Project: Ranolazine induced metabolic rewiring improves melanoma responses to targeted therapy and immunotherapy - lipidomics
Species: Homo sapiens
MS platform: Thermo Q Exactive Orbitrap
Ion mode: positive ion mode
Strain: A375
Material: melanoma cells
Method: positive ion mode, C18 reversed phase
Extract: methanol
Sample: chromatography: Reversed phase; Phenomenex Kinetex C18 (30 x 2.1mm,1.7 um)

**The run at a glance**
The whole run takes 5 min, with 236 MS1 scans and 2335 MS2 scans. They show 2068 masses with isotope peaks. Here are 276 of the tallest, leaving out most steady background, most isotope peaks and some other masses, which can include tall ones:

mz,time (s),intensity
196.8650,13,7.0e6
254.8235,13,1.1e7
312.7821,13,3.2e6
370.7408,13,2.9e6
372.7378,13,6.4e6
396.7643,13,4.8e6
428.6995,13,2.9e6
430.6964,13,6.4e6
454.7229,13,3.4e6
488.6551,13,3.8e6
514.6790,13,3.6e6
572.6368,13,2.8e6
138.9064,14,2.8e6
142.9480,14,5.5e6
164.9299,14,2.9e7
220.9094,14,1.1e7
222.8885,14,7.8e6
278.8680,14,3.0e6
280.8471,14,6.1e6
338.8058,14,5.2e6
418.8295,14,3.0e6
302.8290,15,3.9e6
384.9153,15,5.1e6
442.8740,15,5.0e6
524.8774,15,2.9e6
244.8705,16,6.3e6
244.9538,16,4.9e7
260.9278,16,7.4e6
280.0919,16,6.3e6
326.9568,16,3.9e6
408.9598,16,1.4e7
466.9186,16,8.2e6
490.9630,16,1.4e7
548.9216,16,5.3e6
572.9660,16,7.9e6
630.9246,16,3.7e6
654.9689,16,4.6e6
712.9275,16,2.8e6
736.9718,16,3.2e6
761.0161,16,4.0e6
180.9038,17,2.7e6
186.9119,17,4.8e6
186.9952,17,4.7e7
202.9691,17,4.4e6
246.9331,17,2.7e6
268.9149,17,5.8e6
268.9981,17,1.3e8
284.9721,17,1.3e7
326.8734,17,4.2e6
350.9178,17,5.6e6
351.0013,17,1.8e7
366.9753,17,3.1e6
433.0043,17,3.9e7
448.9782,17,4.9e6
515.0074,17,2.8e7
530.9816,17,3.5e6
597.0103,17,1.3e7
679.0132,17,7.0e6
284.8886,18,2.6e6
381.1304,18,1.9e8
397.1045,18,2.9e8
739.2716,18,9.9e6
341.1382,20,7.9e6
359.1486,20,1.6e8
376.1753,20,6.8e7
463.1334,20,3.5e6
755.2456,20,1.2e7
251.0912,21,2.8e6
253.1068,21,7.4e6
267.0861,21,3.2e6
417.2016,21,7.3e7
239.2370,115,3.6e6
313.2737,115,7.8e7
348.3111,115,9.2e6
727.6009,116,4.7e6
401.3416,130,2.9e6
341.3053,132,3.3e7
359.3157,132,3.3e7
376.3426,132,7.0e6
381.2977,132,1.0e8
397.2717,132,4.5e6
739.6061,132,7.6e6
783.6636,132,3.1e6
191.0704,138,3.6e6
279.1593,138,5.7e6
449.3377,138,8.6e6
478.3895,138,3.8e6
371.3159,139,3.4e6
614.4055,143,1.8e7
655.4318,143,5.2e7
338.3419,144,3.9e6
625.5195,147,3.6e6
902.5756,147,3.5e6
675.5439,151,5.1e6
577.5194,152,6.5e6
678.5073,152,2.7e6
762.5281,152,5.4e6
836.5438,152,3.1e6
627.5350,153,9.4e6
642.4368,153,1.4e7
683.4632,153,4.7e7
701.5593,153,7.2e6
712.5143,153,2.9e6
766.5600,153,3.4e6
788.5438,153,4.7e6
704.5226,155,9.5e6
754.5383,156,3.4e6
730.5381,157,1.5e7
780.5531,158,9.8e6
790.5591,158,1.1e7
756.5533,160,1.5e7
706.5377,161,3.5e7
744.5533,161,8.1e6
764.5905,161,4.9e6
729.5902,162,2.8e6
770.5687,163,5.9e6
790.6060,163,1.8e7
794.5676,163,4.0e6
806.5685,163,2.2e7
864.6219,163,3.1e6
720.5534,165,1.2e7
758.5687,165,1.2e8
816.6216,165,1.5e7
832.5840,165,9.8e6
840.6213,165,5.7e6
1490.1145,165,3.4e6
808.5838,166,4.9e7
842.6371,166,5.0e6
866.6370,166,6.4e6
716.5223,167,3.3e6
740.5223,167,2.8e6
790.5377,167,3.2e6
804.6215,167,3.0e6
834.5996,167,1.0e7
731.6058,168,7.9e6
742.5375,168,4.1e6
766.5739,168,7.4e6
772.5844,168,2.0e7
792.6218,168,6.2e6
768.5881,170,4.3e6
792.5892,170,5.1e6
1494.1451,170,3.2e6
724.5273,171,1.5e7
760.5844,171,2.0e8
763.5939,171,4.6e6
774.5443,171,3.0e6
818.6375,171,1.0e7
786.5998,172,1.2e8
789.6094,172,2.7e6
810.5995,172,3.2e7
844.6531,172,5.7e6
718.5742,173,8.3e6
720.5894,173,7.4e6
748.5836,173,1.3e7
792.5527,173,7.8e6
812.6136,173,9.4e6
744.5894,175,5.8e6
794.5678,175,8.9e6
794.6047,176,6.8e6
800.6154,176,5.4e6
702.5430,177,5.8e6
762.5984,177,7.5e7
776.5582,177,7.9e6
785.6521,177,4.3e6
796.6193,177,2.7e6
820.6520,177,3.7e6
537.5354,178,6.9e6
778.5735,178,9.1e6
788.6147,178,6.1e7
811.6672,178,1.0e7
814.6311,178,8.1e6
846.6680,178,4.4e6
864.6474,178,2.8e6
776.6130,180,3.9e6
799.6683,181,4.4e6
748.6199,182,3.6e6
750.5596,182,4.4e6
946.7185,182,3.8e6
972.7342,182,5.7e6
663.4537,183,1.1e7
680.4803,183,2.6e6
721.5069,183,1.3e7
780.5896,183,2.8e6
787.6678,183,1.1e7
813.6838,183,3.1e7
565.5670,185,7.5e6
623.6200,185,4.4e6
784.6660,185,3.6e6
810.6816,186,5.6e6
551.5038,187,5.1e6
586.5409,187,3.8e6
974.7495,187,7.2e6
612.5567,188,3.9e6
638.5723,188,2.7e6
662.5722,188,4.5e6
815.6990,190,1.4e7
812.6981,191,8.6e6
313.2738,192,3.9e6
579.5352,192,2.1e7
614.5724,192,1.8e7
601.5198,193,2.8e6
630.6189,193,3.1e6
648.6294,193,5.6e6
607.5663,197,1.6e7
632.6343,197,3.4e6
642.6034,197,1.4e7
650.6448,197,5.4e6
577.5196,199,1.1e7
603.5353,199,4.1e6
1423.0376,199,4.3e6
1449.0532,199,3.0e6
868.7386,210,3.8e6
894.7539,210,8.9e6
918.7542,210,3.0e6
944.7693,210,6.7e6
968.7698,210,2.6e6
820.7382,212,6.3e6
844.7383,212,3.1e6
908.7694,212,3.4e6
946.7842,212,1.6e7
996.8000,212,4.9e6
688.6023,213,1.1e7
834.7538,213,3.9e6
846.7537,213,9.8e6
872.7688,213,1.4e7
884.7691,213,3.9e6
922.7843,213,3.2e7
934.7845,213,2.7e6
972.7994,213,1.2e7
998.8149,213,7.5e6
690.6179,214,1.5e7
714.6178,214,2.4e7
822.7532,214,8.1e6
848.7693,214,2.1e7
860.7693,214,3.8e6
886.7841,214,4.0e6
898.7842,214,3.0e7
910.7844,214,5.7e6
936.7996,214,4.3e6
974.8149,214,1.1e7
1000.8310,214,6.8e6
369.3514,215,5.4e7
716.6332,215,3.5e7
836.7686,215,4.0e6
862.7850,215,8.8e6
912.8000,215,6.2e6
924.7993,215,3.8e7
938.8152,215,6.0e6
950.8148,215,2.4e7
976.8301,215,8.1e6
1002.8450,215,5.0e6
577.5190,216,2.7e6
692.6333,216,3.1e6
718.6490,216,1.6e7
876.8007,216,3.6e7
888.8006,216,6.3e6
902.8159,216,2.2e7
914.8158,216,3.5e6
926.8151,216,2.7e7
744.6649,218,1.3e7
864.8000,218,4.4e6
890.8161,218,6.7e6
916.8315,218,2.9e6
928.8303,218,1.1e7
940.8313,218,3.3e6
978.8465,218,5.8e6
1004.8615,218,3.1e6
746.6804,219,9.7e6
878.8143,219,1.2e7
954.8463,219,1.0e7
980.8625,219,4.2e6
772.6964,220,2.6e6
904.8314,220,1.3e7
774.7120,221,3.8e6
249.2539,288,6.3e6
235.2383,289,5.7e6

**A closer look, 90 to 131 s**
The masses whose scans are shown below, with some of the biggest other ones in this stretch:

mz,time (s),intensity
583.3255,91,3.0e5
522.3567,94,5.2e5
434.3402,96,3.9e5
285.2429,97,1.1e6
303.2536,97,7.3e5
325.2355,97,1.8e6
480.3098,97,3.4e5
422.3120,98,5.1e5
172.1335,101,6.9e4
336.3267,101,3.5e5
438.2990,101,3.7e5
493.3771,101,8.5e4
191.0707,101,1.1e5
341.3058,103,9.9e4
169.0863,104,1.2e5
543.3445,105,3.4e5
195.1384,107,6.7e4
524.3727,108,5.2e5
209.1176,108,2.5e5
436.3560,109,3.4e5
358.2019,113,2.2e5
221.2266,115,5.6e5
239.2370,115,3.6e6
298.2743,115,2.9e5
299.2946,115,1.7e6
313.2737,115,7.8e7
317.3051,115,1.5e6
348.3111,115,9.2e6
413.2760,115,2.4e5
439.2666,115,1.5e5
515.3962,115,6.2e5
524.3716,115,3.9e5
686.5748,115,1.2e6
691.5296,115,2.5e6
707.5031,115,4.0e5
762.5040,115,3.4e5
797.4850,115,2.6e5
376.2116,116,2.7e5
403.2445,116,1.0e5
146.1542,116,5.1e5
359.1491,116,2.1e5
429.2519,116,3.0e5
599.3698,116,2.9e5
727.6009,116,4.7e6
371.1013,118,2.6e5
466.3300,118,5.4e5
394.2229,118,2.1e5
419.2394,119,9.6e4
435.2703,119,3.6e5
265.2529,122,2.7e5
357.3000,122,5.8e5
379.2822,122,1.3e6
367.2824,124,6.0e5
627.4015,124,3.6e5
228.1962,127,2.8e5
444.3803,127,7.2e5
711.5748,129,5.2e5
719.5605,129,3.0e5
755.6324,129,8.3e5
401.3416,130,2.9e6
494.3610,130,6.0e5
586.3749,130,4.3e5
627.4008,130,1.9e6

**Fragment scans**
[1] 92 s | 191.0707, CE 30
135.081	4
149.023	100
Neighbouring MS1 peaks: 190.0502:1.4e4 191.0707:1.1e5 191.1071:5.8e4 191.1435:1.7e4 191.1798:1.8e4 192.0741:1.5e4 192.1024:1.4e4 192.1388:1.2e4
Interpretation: The ion is C11H11O3+.
Peak assignments: 149.023 C8H5O3+
Possible structures for C11H12O4 [M+H-H2O]+ (probability): 2-propoxycarbonylbenzoic acid, CCCOC(=O)c1ccccc1C(=O)O: 40%; not listed: 60%

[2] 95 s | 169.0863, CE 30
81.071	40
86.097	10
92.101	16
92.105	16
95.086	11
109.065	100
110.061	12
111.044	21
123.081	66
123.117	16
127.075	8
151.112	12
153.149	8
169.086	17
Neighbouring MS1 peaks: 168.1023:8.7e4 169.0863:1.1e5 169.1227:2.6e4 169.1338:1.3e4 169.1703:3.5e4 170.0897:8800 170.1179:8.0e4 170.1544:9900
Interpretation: Losses from the precursor: CH2O2 to 123.081, C2H4O2 to 109.065, C2H2O3 to 95.086. Small ions: 95.086 C7H11+, 81.071 C6H9+.

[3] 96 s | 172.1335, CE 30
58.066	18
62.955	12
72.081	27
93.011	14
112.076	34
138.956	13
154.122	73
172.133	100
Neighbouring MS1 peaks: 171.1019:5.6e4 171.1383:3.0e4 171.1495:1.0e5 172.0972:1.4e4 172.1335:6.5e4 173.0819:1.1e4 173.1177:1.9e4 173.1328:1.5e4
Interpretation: The ion is C9H18NO2+. A better scan would help confirm this.

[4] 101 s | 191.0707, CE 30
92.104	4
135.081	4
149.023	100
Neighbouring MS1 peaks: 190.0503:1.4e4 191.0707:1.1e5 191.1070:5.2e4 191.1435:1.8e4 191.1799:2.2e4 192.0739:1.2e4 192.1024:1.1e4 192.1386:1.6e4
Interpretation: The ion is C11H11O3+.
Peak assignments: 149.023 C8H5O3+; 135.081 C9H11O+
Possible structures for C11H12O4 [M+H-H2O]+ (probability): 2-propoxycarbonylbenzoic acid, CCCOC(=O)c1ccccc1C(=O)O: 19%; not listed: 81%

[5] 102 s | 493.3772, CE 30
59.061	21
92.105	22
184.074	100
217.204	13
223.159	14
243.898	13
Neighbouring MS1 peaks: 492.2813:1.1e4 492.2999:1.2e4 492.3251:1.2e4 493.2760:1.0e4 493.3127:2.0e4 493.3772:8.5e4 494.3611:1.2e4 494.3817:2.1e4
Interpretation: Small ions: 59.061 C2H7N2+. Formula candidates: C24H53N4O4S+ 0.26.

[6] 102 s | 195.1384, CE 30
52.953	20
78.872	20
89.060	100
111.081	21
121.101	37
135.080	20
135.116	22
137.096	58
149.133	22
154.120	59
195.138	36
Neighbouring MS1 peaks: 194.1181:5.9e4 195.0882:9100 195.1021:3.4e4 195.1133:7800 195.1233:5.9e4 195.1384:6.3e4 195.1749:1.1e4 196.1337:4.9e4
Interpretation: Ion C12H19O2+, likely [M+H]+ of C12H18O2; structure open.
Peak assignments: 195.138 precursor; 149.133 C11H17+; 137.096 C9H13O+; 135.080 C9H11O+; 121.101 C9H13+; 111.081 C7H11O+
Possible structures for C12H18O2 [M+H]+ (probability): C=C(C)C1CC=C(C)C(OC(C)=O)C1: 10%; not listed: 90%

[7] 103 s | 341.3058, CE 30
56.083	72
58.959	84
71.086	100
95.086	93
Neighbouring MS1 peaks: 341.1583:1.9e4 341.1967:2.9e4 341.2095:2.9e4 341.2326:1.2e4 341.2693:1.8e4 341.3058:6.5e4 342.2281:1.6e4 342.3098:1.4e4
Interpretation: The ion is C21H41O3+.
Peak assignments: 95.086 C7H11+; 71.086 C5H11+

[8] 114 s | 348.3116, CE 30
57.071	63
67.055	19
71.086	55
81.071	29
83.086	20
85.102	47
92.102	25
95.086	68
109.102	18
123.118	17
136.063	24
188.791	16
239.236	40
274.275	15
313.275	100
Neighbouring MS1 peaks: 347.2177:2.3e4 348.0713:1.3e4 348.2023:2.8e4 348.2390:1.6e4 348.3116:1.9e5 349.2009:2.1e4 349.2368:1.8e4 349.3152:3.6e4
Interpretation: C19H38O4, [M+NH4]+: MG 16:0 or an isomer (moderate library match). Belongs to monoacylglycerol.
Peak assignments: 313.275 C19H37O3+; 123.118 C9H15+; 109.102 C8H13+; 95.086 C7H11+; 85.102 C6H13+; 83.086 C6H11+; 81.071 C6H9+; 71.086 C5H11+

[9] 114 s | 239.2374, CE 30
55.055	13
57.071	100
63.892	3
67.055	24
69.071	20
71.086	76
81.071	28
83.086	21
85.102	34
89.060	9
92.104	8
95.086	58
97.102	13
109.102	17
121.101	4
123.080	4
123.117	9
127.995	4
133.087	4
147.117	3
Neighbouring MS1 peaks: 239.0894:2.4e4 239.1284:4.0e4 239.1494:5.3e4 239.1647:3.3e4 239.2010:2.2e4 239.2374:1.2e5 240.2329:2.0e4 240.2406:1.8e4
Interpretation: The ion is C16H31O+.
Peak assignments: 123.117 C9H15+; 121.101 C9H13+; 109.102 C8H13+; 97.102 C7H13+; 95.086 C7H11+; 85.102 C6H13+; 83.086 C6H11+; 81.071 C6H9+; 71.086 C5H11+; 69.071 C5H9+; 67.055 C5H7+; 57.071 C4H9+; 55.055 C4H7+

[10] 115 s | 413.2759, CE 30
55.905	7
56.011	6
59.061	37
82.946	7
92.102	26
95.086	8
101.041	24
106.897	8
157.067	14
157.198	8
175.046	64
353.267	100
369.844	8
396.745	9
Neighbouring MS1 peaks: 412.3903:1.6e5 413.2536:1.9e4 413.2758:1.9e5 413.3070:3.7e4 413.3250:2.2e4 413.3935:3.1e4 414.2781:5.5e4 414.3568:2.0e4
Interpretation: Small ions: 95.086 C7H11+, 59.061 C2H7N2+.

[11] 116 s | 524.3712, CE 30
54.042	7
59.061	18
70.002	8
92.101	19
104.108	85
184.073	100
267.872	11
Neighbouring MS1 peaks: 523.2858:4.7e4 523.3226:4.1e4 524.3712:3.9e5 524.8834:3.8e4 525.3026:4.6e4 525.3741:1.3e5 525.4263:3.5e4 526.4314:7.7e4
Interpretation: [M+H]+ of LPC 18:0, C26H54NO7P (rule-based lipid annotation). Branching and the place of the chain on the backbone are not determined.
Peak assignments: 184.073 C5H15NO4P+; 104.108 C5H14NO+

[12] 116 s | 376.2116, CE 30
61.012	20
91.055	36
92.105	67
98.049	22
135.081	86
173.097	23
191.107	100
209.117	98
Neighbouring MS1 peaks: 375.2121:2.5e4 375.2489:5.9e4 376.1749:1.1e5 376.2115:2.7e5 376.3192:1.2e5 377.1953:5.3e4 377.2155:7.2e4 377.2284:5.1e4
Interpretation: [M+NH4]+ of C21H26O5, probably Bisphenol A (2,3-dihydroxypropyl) glycidyl ether, CC(C)(c1ccc(OCC(O)CO)cc1)c1ccc(OCC2CO2)cc1. Class: Benzene and substituted derivatives.
Peak assignments: 191.107 C12H15O2+; 173.097 C12H13O+; 135.081 C9H11O+; 91.055 C7H7+
Possible structures for C21H26O5 [M+NH4]+ (probability): Bisphenol A (2,3-dihydroxypropyl) glycidyl ether, CC(C)(c1ccc(OCC(O)CO)cc1)c1ccc(OCC2CO2)cc1: 85%; not listed: 15%

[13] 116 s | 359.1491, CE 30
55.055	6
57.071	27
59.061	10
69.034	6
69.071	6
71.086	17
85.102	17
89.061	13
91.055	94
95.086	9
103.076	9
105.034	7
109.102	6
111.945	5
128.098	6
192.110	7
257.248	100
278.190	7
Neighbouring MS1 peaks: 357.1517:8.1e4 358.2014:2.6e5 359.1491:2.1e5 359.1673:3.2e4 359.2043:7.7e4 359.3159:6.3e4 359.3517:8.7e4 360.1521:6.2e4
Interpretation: Small ions: 109.102 C8H13+, 103.076 C5H11O2+, 95.086 C7H11+, 91.055 C7H7+, 89.061 C4H9O2+, 85.102 C6H13+, 71.086 C5H11+, 69.071 C5H9+, 69.034 C4H5O+, 59.061 C2H7N2+, 57.071 C4H9+, 55.055 C4H7+. Often a marker: 91.055 (benzyl or tropylium); isomers are possible. The spectrum may be mixed.

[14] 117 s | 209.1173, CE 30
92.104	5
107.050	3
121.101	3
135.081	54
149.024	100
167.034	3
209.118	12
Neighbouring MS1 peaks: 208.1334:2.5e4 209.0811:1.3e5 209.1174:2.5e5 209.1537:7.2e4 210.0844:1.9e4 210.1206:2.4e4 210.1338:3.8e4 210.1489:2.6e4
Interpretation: The ion is C12H17O3+. Possibly formed in the source. Much of the strong signal is not assigned to this ion. The spectrum may be mixed.

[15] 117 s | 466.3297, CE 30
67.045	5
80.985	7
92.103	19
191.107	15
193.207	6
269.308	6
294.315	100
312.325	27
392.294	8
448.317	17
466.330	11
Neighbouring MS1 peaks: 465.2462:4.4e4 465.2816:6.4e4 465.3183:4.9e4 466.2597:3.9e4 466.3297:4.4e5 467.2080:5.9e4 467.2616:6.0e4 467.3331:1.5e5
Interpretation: Ion formula probably C23H49NO6P+. A better scan would help confirm this.

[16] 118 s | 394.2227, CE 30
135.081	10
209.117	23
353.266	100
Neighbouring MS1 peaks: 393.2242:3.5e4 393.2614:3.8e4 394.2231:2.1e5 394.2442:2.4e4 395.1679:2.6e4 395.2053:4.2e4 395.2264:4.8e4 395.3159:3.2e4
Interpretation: The ion is C21H32NO6+. Much of the strong signal is not assigned to this ion.

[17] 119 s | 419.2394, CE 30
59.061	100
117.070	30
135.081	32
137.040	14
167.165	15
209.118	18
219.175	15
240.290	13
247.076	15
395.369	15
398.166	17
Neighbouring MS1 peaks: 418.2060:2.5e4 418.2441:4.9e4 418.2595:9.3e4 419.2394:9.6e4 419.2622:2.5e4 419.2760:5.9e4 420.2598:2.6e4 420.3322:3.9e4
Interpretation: Small ions: 117.070 C9H9+, 59.061 C2H7N2+. Formula candidates: C19H35N2O8+ 0.32. The spectrum may be mixed.

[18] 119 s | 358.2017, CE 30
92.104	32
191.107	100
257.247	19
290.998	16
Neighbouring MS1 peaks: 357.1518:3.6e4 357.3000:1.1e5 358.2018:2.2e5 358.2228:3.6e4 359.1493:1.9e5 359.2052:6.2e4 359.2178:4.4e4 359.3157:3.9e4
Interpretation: The ion is C21H28NO4+.
Peak assignments: 191.107 C12H15O2+

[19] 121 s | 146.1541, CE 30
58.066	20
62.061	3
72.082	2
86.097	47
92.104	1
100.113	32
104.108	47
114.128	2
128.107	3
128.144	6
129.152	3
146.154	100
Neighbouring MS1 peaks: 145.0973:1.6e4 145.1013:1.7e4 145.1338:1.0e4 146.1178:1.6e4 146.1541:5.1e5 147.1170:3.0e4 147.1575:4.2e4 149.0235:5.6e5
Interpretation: Ion C8H20NO+, likely [M+H]+ of C8H19NO; structure open. Class: Organonitrogen compounds.
Peak assignments: 146.154 precursor; 128.144 C8H18N+; 104.108 C5H14NO+; 100.113 C6H14N+; 86.097 C5H12N+; 72.082 C4H10N+; 62.061 C2H8NO+; 58.066 C3H8N+
Possible structures for C8H19NO [M+H]+ (probability): N-ethyl-N-propylpropan-1-amine oxide, CCC[N+]([O-])(CC)CCC: 31%; CCCC[N+](C)([O-])CCC (in silico): 6%; not listed: 63%

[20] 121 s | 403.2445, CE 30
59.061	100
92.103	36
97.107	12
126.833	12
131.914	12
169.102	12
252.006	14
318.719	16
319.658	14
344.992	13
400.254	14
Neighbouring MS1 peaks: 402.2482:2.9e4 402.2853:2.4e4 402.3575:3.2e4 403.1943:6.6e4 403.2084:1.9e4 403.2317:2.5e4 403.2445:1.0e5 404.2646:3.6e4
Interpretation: Small ions: 169.102 C13H13+, 59.061 C2H7N2+. The spectrum may be mixed.

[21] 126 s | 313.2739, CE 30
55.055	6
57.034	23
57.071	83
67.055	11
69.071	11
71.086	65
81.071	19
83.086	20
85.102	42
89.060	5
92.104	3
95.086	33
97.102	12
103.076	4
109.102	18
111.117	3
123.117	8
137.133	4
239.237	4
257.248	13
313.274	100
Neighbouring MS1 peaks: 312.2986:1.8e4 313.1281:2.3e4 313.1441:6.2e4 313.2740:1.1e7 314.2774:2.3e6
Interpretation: This mass peaks at the same time as that of scan 8, and the two masses fit one molecule, C19H38O4, as [M+NH4]+ there and [M+H-H2O]+ here. That would make the ion C19H37O3+.
Peak assignments: 313.274 precursor; 257.248 C16H33O2+; 239.237 C16H31O+; 137.133 C10H17+; 123.117 C9H15+; 109.102 C8H13+; 103.076 C5H11O2+; 97.102 C7H13+; 95.086 C7H11+; 85.102 C6H13+; 83.086 C6H11+; 81.071 C6H9+; 71.086 C5H11+; 69.071 C5H9+; 67.055 C5H7+; 57.071 C4H9+; 57.034 C3H5O+; 55.055 C4H7+

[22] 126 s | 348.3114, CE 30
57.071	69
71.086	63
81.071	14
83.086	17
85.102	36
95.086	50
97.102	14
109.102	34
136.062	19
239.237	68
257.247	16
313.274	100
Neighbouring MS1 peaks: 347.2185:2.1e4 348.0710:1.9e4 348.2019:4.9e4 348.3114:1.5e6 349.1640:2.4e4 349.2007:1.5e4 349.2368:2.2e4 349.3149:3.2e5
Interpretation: The ion is C19H42NO4+. Class: Glycerolipids.
Peak assignments: 109.102 C8H13+; 97.102 C7H13+; 95.086 C7H11+; 85.102 C6H13+; 83.086 C6H11+; 81.071 C6H9+; 71.086 C5H11+; 57.071 C4H9+

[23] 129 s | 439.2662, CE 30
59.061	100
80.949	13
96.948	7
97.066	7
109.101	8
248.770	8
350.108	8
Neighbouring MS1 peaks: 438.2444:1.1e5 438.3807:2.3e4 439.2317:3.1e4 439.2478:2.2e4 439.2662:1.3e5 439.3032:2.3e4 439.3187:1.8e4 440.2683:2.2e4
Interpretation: Small ions: 109.101 C8H13+, 97.066 C6H9O+, 59.061 C2H7N2+. Formula candidates: C20H35N6O5+ 0.10. The spectrum may be mixed.

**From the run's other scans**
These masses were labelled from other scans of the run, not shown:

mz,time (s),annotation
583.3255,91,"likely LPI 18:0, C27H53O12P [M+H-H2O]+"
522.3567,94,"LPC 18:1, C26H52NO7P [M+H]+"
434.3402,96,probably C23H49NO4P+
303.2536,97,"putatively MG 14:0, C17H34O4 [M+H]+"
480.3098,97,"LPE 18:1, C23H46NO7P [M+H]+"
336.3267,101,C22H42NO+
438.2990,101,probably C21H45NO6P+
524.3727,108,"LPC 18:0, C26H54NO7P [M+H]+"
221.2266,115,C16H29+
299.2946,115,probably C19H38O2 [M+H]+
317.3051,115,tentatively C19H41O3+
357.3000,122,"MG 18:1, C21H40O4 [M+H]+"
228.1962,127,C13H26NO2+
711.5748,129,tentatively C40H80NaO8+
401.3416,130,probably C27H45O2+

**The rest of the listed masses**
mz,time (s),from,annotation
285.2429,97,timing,probably [M+H-H2O]+ of the molecule that gives 303.2536 (putatively MG 14:0)
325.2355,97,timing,probably [M+Na]+ of the molecule that gives 303.2536 (putatively MG 14:0)
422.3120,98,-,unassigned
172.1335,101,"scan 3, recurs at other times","probably C9H18NO2+ (perhaps background, or a peak's tail)"
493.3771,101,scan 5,unassigned
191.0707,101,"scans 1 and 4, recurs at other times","C11H11O3+ (perhaps background, or a peak's tail)"
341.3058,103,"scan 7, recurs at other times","C21H41O3+ (perhaps background, or a peak's tail)"
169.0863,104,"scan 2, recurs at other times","unassigned (perhaps background, or a peak's tail)"
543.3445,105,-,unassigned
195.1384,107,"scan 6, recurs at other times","probably C12H18O2 [M+H]+ (perhaps background, or a peak's tail)"
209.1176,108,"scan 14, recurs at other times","probably C12H17O3+ (the spectrum may be mixed) (perhaps background, or a peak's tail)"
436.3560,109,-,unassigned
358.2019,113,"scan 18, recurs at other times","C21H28NO4+ (perhaps background, or a peak's tail)"
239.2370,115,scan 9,C16H31O+
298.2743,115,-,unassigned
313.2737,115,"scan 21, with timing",probably [M+H-H2O]+ of the molecule that gives 348.3111 (tentatively MG 16:0 or an isomer)
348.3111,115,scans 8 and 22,"tentatively MG 16:0 or an isomer, C19H38O4 [M+NH4]+"
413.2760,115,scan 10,unassigned
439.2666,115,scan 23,unassigned
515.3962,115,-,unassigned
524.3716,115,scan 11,"LPC 18:0, C26H54NO7P [M+H]+"
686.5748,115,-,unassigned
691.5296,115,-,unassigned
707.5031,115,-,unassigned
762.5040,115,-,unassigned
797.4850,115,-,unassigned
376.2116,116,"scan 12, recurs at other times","likely Bisphenol A (2,3-dihydroxypropyl) glycidyl ether, C21H26O5 [M+NH4]+, usually a lab contaminant (perhaps background, or a peak's tail)"
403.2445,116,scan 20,unassigned
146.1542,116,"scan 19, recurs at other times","probably C8H19NO [M+H]+ (perhaps background, or a peak's tail)"
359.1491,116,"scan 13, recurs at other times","unassigned (perhaps background, or a peak's tail)"
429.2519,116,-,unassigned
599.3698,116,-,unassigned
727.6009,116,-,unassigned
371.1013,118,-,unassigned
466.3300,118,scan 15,tentatively C23H49NO6P+
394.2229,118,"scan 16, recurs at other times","probably C21H32NO6+ (the spectrum may be mixed) (perhaps background, or a peak's tail)"
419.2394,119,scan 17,unassigned
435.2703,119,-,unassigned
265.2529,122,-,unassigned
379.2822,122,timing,probably [M+Na]+ of the molecule that gives 357.3000 (MG 18:1)
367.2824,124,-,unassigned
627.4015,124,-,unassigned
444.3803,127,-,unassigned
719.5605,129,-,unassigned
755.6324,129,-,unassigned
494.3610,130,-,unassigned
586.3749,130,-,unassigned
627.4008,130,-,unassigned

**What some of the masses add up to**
- At 97 s, 3 masses probably come from one molecule, putatively MG 14:0 (C17H34O4): 303.2536 [M+H]+, 325.2355 [M+Na]+ and 285.2429 [M+H-H2O]+.
- At 115 s, 2 masses probably come from one molecule, tentatively MG 16:0 or an isomer (C19H38O4): 348.3111 [M+NH4]+ and 313.2737 [M+H-H2O]+.
- At 122 s, 2 masses probably come from one molecule, MG 18:1 (C21H40O4): 357.3000 [M+H]+ and 379.2822 [M+Na]+.